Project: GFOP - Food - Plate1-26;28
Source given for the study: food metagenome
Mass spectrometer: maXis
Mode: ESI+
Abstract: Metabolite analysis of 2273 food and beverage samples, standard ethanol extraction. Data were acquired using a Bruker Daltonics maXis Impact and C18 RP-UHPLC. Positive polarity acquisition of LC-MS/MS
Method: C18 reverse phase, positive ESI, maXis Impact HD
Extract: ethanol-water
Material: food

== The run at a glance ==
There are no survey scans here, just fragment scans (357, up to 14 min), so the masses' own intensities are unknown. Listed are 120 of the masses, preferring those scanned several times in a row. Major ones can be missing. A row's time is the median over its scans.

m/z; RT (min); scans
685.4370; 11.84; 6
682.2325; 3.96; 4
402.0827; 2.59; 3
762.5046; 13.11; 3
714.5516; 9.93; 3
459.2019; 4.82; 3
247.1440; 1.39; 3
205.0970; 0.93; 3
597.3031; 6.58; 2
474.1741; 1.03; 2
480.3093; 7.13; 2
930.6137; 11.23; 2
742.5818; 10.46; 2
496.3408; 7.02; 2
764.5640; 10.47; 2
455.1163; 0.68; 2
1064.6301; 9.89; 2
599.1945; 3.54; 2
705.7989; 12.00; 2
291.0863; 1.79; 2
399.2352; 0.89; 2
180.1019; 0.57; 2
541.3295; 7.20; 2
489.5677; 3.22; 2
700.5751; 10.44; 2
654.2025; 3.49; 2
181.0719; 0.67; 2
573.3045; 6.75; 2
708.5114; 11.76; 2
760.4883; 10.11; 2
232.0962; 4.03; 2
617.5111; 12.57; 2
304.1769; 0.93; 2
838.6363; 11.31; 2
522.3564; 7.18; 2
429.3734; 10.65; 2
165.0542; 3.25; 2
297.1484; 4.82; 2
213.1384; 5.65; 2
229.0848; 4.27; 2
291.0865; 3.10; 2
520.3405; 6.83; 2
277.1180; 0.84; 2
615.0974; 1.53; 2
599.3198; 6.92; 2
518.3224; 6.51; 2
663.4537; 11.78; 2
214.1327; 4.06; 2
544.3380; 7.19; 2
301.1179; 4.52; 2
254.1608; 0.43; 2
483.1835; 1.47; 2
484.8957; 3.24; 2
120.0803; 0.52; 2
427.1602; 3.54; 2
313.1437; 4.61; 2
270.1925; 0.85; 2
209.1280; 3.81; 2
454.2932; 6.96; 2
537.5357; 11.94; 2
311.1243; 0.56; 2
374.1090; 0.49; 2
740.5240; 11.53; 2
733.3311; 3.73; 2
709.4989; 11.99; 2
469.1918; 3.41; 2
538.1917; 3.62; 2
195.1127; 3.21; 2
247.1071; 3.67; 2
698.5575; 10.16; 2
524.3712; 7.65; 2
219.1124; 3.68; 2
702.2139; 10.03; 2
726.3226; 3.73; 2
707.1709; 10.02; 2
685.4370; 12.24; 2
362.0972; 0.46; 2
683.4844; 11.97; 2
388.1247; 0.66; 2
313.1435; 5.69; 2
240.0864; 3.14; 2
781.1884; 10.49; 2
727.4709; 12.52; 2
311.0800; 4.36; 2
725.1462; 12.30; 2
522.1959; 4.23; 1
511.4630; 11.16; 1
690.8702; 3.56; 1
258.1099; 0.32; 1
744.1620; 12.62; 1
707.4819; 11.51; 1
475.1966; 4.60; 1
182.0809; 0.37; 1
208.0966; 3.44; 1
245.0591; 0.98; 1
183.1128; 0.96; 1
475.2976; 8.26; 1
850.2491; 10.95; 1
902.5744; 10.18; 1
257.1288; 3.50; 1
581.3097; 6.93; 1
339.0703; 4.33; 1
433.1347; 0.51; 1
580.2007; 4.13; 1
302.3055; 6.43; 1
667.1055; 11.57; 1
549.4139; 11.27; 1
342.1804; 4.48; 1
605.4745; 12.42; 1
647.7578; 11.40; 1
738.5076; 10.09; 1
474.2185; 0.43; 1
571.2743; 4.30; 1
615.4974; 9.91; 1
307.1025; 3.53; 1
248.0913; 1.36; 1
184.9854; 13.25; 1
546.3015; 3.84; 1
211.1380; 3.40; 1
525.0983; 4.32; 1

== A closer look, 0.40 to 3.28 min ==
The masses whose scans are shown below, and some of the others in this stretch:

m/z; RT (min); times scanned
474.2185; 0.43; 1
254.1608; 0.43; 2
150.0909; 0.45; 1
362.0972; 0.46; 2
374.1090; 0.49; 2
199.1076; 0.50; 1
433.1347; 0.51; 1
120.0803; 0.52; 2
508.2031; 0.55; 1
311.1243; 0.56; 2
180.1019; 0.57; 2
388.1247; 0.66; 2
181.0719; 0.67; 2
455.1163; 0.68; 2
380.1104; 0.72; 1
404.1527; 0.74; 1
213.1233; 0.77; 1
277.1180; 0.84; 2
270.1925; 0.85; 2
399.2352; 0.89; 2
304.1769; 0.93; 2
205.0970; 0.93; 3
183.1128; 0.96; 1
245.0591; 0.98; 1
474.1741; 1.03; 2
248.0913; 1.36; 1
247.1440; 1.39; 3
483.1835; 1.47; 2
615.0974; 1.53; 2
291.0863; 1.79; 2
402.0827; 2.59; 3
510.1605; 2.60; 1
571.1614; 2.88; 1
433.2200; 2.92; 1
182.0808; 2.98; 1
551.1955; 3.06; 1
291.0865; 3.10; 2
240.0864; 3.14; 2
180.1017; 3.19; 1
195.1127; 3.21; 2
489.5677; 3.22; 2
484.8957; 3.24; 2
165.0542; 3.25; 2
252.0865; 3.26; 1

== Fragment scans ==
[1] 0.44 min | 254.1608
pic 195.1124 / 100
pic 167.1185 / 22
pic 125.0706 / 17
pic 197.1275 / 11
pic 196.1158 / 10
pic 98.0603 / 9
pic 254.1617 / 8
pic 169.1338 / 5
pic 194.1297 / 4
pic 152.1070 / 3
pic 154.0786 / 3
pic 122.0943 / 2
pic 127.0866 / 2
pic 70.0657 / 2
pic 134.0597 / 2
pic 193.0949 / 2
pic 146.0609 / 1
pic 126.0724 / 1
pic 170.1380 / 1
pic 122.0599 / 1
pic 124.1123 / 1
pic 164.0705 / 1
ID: [M+H]+ of C11H19N5O2; a weak lead is Verpacamide A, NC(N)=NCCCC1NC(=O)C2CCCN2C1=O or something close to it. Confidence 0.57. Likely class: Carboxylic acids and derivatives.
Annotated peaks:
- 98.0603 C5H8NO+
- 125.0706 C6H9N2O+
- 169.1338 C9H17N2O+ (C2H3N3O lost)
- 195.1124 C10H15N2O2+ (CH5N3 lost)
- 197.1275 C10H17N2O2+ (CH3N3 lost)
- 254.1617 C11H20N5O2+ precursor

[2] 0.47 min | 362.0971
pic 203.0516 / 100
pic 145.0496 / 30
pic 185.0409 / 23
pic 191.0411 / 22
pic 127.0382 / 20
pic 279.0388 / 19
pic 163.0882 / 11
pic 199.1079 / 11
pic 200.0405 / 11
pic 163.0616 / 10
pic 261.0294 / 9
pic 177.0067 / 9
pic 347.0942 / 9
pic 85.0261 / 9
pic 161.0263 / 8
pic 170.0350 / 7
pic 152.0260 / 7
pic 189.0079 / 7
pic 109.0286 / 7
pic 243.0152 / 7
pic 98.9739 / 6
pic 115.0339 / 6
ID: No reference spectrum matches. No confident formula. Fragments with one fitting formula: 109.0286 C6H5O2+.

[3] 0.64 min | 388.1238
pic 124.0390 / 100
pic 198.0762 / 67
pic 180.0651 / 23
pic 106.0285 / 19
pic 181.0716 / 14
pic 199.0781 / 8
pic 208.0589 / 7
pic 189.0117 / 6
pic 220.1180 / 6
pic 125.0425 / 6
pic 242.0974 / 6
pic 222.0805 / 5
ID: Best ion formula, uncertain: C16H22NO10+. Confidence 0.67.
Annotated peaks:
- 106.0285 C6H4NO+
- 124.0390 C6H6NO2+
- 180.0651 C9H10NO3+
- 181.0716 C9H11NO3+•
- 198.0762 C9H12NO4+
- 208.0589 C10H10NO4+
- 220.1180 C9H18NO5+

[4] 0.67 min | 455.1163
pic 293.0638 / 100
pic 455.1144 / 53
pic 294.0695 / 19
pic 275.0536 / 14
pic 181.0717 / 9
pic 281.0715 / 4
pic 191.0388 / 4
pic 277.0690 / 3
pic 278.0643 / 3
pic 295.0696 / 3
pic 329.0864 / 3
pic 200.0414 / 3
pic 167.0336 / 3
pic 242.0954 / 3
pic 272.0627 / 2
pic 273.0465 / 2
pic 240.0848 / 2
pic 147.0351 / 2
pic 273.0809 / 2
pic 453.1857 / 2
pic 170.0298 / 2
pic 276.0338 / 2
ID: C18H24NaO12+; most likely C18H24O12 as [M+Na]+. No structure assigned. This scan alone may not settle the call. Confidence 0.89.
Structure candidates for C18H24O12 [M+Na]+, most likely first:
- Griselinoside, COC(=O)C1=COC(OC2OC(CO)C(O)C(O)C2O)C2C(C(=O)OC)CC(=O)C12 0.23
- Asperulosidic acid, CC(=O)OCC1=CC(O)C2C(C(=O)O)=COC(OC3OC(CO)C(O)C(O)C3O)C12 0.08
- other 0.69

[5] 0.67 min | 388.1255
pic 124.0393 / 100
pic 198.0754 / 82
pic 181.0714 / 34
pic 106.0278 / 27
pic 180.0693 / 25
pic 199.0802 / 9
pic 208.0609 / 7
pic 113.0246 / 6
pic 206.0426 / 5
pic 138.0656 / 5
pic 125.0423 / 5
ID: Best ion formula, uncertain: C16H22NO10+. Confidence 0.67.
Annotated peaks:
- 106.0278 C6H4NO+
- 124.0393 C6H6NO2+
- 198.0754 C9H12NO4+
- 208.0609 C10H10NO4+

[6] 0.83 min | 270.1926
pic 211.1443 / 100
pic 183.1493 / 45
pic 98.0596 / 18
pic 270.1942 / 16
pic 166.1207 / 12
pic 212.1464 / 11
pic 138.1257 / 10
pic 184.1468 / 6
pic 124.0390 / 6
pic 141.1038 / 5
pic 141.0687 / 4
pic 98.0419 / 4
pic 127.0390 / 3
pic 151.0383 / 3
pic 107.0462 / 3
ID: [M+H]+ of C12H23N5O2; a weak lead is cyclo(L-Leu-Arg), CC(C)CC1NC(=O)C(CCCNC(=N)N)NC1=O or something close to it. Confidence 0.62. Likely class: Carboxylic acids and derivatives.
Annotated peaks:
- 98.0596 C5H8NO+
- 124.0390 C6H6NO2+
- 166.1207 C8H14N4+•
- 183.1493 C10H19N2O+ (C2H5N3O lost)
- 211.1443 C11H19N2O2+ (CH5N3 lost)
- 270.1942 C12H24N5O2+ precursor

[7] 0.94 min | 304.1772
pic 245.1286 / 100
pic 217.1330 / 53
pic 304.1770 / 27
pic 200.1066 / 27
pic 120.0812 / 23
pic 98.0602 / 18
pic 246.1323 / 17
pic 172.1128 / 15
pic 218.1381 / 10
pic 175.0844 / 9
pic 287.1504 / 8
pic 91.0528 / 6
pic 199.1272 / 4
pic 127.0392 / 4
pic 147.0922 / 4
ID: [M+H]+ of C15H21N5O2; probably N=C(N)NCCCC1NC(=O)C(Cc2ccccc2)NC1=O or a near isomer. Confidence 0.79.
Annotated peaks:
- 91.0528 C7H7+
- 98.0602 C5H8NO+
- 120.0812 C8H10N+
- 200.1066 C13H14NO+
- 217.1330 C13H17N2O+ (C2H5N3O lost)
- 245.1286 C14H17N2O2+ (CH5N3 lost)
- 287.1504 C15H19N4O2+ (NH3 lost)
- 304.1770 C15H22N5O2+ precursor

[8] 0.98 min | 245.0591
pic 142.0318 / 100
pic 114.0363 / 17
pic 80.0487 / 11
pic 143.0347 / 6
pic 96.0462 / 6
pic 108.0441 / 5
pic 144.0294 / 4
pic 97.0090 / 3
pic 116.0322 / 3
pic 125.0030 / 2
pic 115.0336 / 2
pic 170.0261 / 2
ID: C9H13N2O4S+; most likely C9H12N2O4S as [M+H]+. No structure assigned. Confidence 0.99. Likely class: Carboxylic acids and derivatives.
Annotated peaks:
- 80.0487 C5H6N+
- 108.0441 C6H6NO+
- 114.0363 C5H8NS+
- 142.0318 C6H8NOS+
- 144.0294 C5H6NO4+
Structure candidates for C9H12N2O4S [M+H]+, most likely first:
- O=C(O)CNC(=O)C1CSC2CCC(=O)N21 (in silico) 0.10
- O=C(O)CNC(=O)C12CCC(=O)N1CCS2 (in silico) 0.05
- other 0.85

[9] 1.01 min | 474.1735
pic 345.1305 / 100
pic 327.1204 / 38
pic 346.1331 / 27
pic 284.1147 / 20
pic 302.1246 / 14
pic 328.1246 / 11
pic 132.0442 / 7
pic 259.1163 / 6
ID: [M+H]+ of C20H23N7O7, probably Folinic acid, Nc1nc(=O)c2c([nH]1)NCC(CNc1ccc(C(=O)NC(CCC(=O)O)C(=O)O)cc1)N2C=O. Confidence 0.75. Likely class: Carboxylic acids and derivatives.
Annotated peaks:
- 132.0442 C8H6NO+
- 302.1246 C14H16N5O3+
- 345.1305 C15H17N6O4+
Structure candidates for C20H23N7O7 [M+H]+, most likely first:
- Folinic acid, Nc1nc(=O)c2c([nH]1)NCC(CNc1ccc(C(=O)NC(CCC(=O)O)C(=O)O)cc1)N2C=O 0.75
- CN1C(=O)c2nc(N)nc(=O)n2CC1CNc1ccc(C(=O)NC(CCC(=O)O)C(=O)O)cc1 0.05
- 10-Formyltetrahydrofolate, Nc1nc2c(c(=O)[nH]1)NC(CN(C=O)c1ccc(C(=O)NC(CCC(=O)O)C(=O)O)cc1)CN2 0.03
- other 0.17

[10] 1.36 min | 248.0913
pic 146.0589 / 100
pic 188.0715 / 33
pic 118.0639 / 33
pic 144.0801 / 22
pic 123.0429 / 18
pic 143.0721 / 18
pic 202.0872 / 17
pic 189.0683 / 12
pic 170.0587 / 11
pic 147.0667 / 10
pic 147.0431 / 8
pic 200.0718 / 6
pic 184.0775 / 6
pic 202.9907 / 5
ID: C13H14NO4+; most likely C13H13NO4 as [M+H]+. No structure assigned. Confidence 0.77.
Annotated peaks:
- 118.0639 C8H8N+
- 123.0429 C7H7O2+
- 143.0721 C10H9N+•
- 144.0801 C10H10N+
- 146.0589 C9H8NO+
- 147.0431 C9H7O2+
- 170.0587 C11H8NO+ (C2H6O3 lost)

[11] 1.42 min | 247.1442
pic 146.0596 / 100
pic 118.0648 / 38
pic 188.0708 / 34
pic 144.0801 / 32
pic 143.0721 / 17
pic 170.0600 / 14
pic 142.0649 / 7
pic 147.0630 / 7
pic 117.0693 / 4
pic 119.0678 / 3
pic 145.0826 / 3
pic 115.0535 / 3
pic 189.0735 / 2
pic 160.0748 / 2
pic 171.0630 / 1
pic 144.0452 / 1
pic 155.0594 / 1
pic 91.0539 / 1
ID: The ion is C14H19N2O2+. Confidence 1.00. Likely class: Carboxylic acids and derivatives.
Annotated peaks:
- 118.0648 C8H8N+
- 142.0649 C10H8N+
- 143.0721 C10H9N+•
- 144.0801 C10H10N+
- 146.0596 C9H8NO+
- 170.0600 C11H8NO+
- 188.0708 C11H10NO2+ (C3H9N lost)

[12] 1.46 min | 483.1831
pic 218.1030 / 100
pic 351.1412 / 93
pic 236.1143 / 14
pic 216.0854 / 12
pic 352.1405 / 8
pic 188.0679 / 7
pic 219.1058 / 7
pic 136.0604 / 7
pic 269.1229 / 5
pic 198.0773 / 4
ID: C19H27N6O9+; most likely C19H26N6O9 as [M+H]+. No structure assigned. Confidence 0.86.
Annotated peaks:
- 216.0854 C9H14NO5+
- 218.1030 C10H12N5O+
- 236.1143 C10H14N5O2+
- 351.1412 C14H19N6O5+
- 352.1405 C18H18N5O3+
Structure candidates for C19H26N6O9 [M+H]+, most likely first:
- O=C(O)CC(NC(=O)CCCCNc1ncnc2c1ncn2C1OC(CO)C(O)C1O)C(=O)O (in silico) 0.13
- other 0.87

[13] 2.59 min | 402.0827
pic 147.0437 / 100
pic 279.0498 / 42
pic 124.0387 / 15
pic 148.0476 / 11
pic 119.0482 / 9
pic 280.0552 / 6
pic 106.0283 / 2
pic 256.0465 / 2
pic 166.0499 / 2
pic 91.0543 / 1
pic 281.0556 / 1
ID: C19H16NO9+; most likely C19H15NO9 as [M+H]+. No structure assigned. Confidence 0.98.
Annotated peaks:
- 119.0482 C8H7O+
- 124.0387 C6H6NO2+
- 147.0437 C9H7O2+
- 279.0498 C13H11O7+
Structure candidates for C19H15NO9 [M+H]+, most likely first:
- O=C(C=Cc1ccc(O)cc1)OC(C(=O)O)C(OC(=O)c1cccnc1)C(=O)O (in silico) 0.21
- other 0.79

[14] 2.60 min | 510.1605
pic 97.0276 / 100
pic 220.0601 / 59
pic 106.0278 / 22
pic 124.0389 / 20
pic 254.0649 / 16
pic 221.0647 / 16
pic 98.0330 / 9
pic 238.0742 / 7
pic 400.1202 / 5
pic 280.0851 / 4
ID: C23H28NO12+; most likely C23H27NO12 as [M+H]+. No structure assigned. Confidence 0.97.
Annotated peaks:
- 97.0276 C5H5O2+
- 106.0278 C6H4NO+
- 124.0389 C6H6NO2+
- 220.0601 C11H10NO4+
- 254.0649 C11H12NO6+
- 400.1202 C17H22NO10+
Structure candidates for C23H27NO12 [M+H]+, most likely first:
- O=C(OCC1(O)COC(OC2C(Oc3ccc(O)cc3)OC(CO)C(O)C2O)C1O)c1cccnc1 (in silico) 0.22
- other 0.78

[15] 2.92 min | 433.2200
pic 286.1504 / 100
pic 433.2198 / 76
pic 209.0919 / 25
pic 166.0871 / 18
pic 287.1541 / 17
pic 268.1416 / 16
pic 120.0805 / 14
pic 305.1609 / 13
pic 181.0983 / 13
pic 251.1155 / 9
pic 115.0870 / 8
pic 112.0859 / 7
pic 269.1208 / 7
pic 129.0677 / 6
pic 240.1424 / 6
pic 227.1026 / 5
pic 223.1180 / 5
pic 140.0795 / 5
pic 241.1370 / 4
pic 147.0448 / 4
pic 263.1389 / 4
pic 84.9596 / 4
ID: C20H29N6O5+; most likely C20H28N6O5 as [M+H]+. No structure assigned. Confidence 0.97.
Annotated peaks:
- 112.0859 C5H10N3+
- 115.0870 C5H11N2O+
- 120.0805 C8H10N+
- 209.0919 C10H13N2O3+
- 223.1180 C10H15N4O2+
- 263.1389 C14H19N2O3+
- 286.1504 C11H20N5O4+
- 305.1609 C15H21N4O3+
- 433.2198 C20H29N6O5+ precursor
Structure candidates, most likely first:
- N=C(N)NCCCC(NC(=O)C1CCC(=O)N1)C(=O)NC(Cc1ccccc1)C(=O)O as [M+H]+ (in silico) 0.14
- Glu-Arg-Phe, NC(N)=NCCCC(NC(=O)C(N)CCC(=O)O)C(=O)NC(Cc1ccccc1)C(=O)O as [M+H-H2O]+ 0.04
- other 0.82

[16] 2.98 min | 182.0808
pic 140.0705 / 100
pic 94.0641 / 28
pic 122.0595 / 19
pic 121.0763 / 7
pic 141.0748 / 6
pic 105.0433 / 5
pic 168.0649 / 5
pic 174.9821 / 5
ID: C9H12NO3+; most likely C9H11NO3 as [M+H]+. No structure assigned. Confidence 0.99.
Annotated peaks:
- 94.0641 C6H8N+ (C3H4O3 lost)
- 122.0595 C7H8NO+ (C2H4O2 lost)
- 140.0705 C7H10NO2+ (C2H2O lost)
- 168.0649 C8H10NO3+ (CH2 lost)

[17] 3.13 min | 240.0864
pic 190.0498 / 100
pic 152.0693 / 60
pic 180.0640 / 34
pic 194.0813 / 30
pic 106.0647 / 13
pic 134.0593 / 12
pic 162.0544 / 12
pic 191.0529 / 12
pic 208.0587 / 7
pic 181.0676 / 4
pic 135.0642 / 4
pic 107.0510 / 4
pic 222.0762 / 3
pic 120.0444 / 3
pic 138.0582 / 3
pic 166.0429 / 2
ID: C11H14NO5+; most likely C11H13NO5 as [M+H]+. No structure assigned. Confidence 0.98.
Annotated peaks:
- 106.0647 C7H8N+
- 134.0593 C8H8NO+
- 152.0693 C8H10NO2+ (C3H4O3 lost)
- 162.0544 C9H8NO2+ (C2H6O3 lost)
- 180.0640 C9H10NO3+ (C2H4O2 lost)
- 190.0498 C10H8NO3+
- 194.0813 C10H12NO3+ (CH2O2 lost)
- 208.0587 C10H10NO4+ (CH4O lost)
Structure candidates for C11H13NO5 [M+H]+, most likely first:
- monocillinol B, C=C1OC2C=C(C(=O)OC)CC(O)C2NC1=O 0.29
- other 0.71

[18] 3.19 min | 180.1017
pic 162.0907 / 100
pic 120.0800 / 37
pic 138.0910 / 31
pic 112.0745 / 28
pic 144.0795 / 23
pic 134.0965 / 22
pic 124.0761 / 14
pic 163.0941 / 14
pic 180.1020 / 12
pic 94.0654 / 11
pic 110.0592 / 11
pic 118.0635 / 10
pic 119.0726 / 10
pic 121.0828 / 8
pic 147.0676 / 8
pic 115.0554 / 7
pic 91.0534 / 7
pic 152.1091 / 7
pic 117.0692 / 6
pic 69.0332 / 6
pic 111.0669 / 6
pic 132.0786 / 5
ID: C10H14NO2+; most likely C10H13NO2 as [M+H]+. No structure assigned. Confidence 0.96.
Annotated peaks:
- 69.0332 C4H5O+
- 91.0534 C7H7+ (C3H7NO2 lost)
- 94.0654 C6H8N+ (C4H6O2 lost)
- 110.0592 C6H8NO+ (C4H6O lost)
- 112.0745 C6H10NO+ (C4H4O lost)
- 117.0692 C9H9+ (CH5NO2 lost)
- 120.0800 C8H10N+ (C2H4O2 lost)
- 124.0761 C7H10NO+ (C3H4O lost)
- 134.0965 C9H12N+ (CH2O2 lost)
- 138.0910 C8H12NO+ (C2H2O lost)
- 144.0795 C10H10N+ (2 H2O lost)
- 162.0907 C10H12NO+ (H2O lost)
- 180.1020 C10H14NO2+ precursor

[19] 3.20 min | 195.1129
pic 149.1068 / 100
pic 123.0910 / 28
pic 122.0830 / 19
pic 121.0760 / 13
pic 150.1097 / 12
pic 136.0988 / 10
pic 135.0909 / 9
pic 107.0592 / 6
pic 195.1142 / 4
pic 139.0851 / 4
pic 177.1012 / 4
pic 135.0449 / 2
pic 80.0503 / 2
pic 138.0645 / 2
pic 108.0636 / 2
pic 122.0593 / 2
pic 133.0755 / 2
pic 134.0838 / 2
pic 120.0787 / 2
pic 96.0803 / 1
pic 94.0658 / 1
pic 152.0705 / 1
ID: C10H15N2O2+; most likely C10H14N2O2 as [M+H]+. No structure assigned. Confidence 0.96.
Annotated peaks:
- 107.0592 C6H7N2+ (C4H8O2 lost)
- 121.0760 C7H9N2+ (C3H6O2 lost)
- 122.0830 C7H10N2+•
- 123.0910 C7H11N2+ (C3H4O2 lost)
- 135.0909 C8H11N2+ (C2H4O2 lost)
- 139.0851 C7H11N2O+ (C3H4O lost)
- 149.1068 C9H13N2+ (CH2O2 lost)
- 195.1142 C10H15N2O2+ precursor
Structure candidates for C10H14N2O2 [M+H]+, most likely first:
- 4-(5,6-dimethylpyrazin-2-yl)butanoic acid, Cc1ncc(CCCC(=O)O)nc1C 0.10
- Cc1cnc(C)c(CCCC(=O)O)n1 (in silico) 0.07
- Cc1cnc(CCCC(=O)O)c(C)n1 (in silico) 0.04
- other 0.79

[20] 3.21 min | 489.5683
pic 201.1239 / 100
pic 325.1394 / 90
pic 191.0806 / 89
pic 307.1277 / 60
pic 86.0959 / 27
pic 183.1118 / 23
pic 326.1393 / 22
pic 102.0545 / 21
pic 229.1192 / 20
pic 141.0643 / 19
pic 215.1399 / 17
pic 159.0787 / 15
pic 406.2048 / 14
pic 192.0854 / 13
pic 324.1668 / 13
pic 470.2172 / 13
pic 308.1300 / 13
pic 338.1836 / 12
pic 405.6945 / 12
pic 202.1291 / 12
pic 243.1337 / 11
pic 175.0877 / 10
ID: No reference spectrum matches. No confident formula. Fragments with one fitting formula: 102.0545 C4H8NO2+, 86.0959 C5H12N+.

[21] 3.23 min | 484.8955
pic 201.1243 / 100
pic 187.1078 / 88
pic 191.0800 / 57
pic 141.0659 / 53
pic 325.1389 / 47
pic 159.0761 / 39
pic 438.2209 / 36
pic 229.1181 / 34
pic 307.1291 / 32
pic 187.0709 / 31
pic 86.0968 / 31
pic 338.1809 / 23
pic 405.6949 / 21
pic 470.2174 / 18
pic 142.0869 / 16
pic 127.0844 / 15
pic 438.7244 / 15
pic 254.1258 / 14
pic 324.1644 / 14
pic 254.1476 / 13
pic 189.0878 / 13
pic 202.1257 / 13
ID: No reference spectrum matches. No confident formula. Fragments with one fitting formula: 86.0968 C5H12N+.

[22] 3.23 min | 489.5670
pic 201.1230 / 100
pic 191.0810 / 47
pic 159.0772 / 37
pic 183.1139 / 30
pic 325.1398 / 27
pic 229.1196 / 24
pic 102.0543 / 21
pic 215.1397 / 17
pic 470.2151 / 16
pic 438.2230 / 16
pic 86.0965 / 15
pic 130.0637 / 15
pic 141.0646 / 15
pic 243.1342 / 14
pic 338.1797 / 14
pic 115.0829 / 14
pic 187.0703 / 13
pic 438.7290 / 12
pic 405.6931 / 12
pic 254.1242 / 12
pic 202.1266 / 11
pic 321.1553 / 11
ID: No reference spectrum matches. No confident formula. Fragments with one fitting formula: 102.0543 C4H8NO2+, 86.0965 C5H12N+.

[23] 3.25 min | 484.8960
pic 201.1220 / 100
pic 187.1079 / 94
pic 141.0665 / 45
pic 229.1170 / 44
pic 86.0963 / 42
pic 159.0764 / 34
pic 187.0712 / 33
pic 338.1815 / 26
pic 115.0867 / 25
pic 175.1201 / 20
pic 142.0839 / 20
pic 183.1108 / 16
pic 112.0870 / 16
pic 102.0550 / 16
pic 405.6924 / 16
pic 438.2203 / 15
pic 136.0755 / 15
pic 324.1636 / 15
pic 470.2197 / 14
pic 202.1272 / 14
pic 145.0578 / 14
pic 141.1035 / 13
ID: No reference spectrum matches. No confident formula. Fragments with one fitting formula: 136.0755 C8H10NO+, 115.0867 C5H11N2O+, 102.0550 C4H8NO2+, 86.0963 C5H12N+.

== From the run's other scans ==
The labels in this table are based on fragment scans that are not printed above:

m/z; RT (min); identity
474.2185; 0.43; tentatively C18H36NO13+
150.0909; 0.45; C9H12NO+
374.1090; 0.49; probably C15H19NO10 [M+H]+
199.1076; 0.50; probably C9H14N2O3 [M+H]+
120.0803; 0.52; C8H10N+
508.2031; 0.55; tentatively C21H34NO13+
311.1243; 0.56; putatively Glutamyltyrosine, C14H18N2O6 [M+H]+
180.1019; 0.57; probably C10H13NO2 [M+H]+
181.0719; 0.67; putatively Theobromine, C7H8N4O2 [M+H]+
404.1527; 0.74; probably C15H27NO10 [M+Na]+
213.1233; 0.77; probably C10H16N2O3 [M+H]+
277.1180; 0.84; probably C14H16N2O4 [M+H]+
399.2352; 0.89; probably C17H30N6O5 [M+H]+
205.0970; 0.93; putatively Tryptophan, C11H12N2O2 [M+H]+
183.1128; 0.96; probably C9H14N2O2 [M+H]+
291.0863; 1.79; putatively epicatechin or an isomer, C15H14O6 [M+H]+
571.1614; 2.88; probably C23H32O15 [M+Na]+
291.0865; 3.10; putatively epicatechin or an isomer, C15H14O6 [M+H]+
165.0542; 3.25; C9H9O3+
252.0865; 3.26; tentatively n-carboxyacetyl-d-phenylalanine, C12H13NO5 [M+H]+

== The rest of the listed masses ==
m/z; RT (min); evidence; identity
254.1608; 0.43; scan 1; tentatively Verpacamide A or an isomer, C11H19N5O2 [M+H]+
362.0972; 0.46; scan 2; unassigned
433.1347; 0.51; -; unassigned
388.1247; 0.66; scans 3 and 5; tentatively C16H22NO10+
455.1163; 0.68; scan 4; probably C18H24O12 [M+Na]+
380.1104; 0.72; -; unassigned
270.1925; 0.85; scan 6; tentatively cyclo(L-Leu-Arg) or an isomer, C12H23N5O2 [M+H]+
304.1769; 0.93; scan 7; likely N=C(N)NCCCC1NC(=O)C(Cc2ccccc2)NC1=O or an isomer, C15H21N5O2 [M+H]+
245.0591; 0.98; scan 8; probably C9H12N2O4S [M+H]+
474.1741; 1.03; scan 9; likely Folinic acid, C20H23N7O7 [M+H]+
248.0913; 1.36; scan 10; probably C13H13NO4 [M+H]+
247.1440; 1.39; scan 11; C14H19N2O2+
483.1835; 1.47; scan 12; probably C19H26N6O9 [M+H]+
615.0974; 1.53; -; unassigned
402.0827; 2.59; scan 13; probably C19H15NO9 [M+H]+
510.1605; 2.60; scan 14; probably C23H27NO12 [M+H]+
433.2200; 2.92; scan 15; probably C20H28N6O5 [M+H]+
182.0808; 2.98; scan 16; probably C9H11NO3 [M+H]+
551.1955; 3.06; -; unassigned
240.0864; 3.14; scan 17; probably C11H13NO5 [M+H]+
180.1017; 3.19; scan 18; probably C10H13NO2 [M+H]+
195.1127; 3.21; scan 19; probably C10H14N2O2 [M+H]+
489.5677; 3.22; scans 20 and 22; unassigned
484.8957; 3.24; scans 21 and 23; unassigned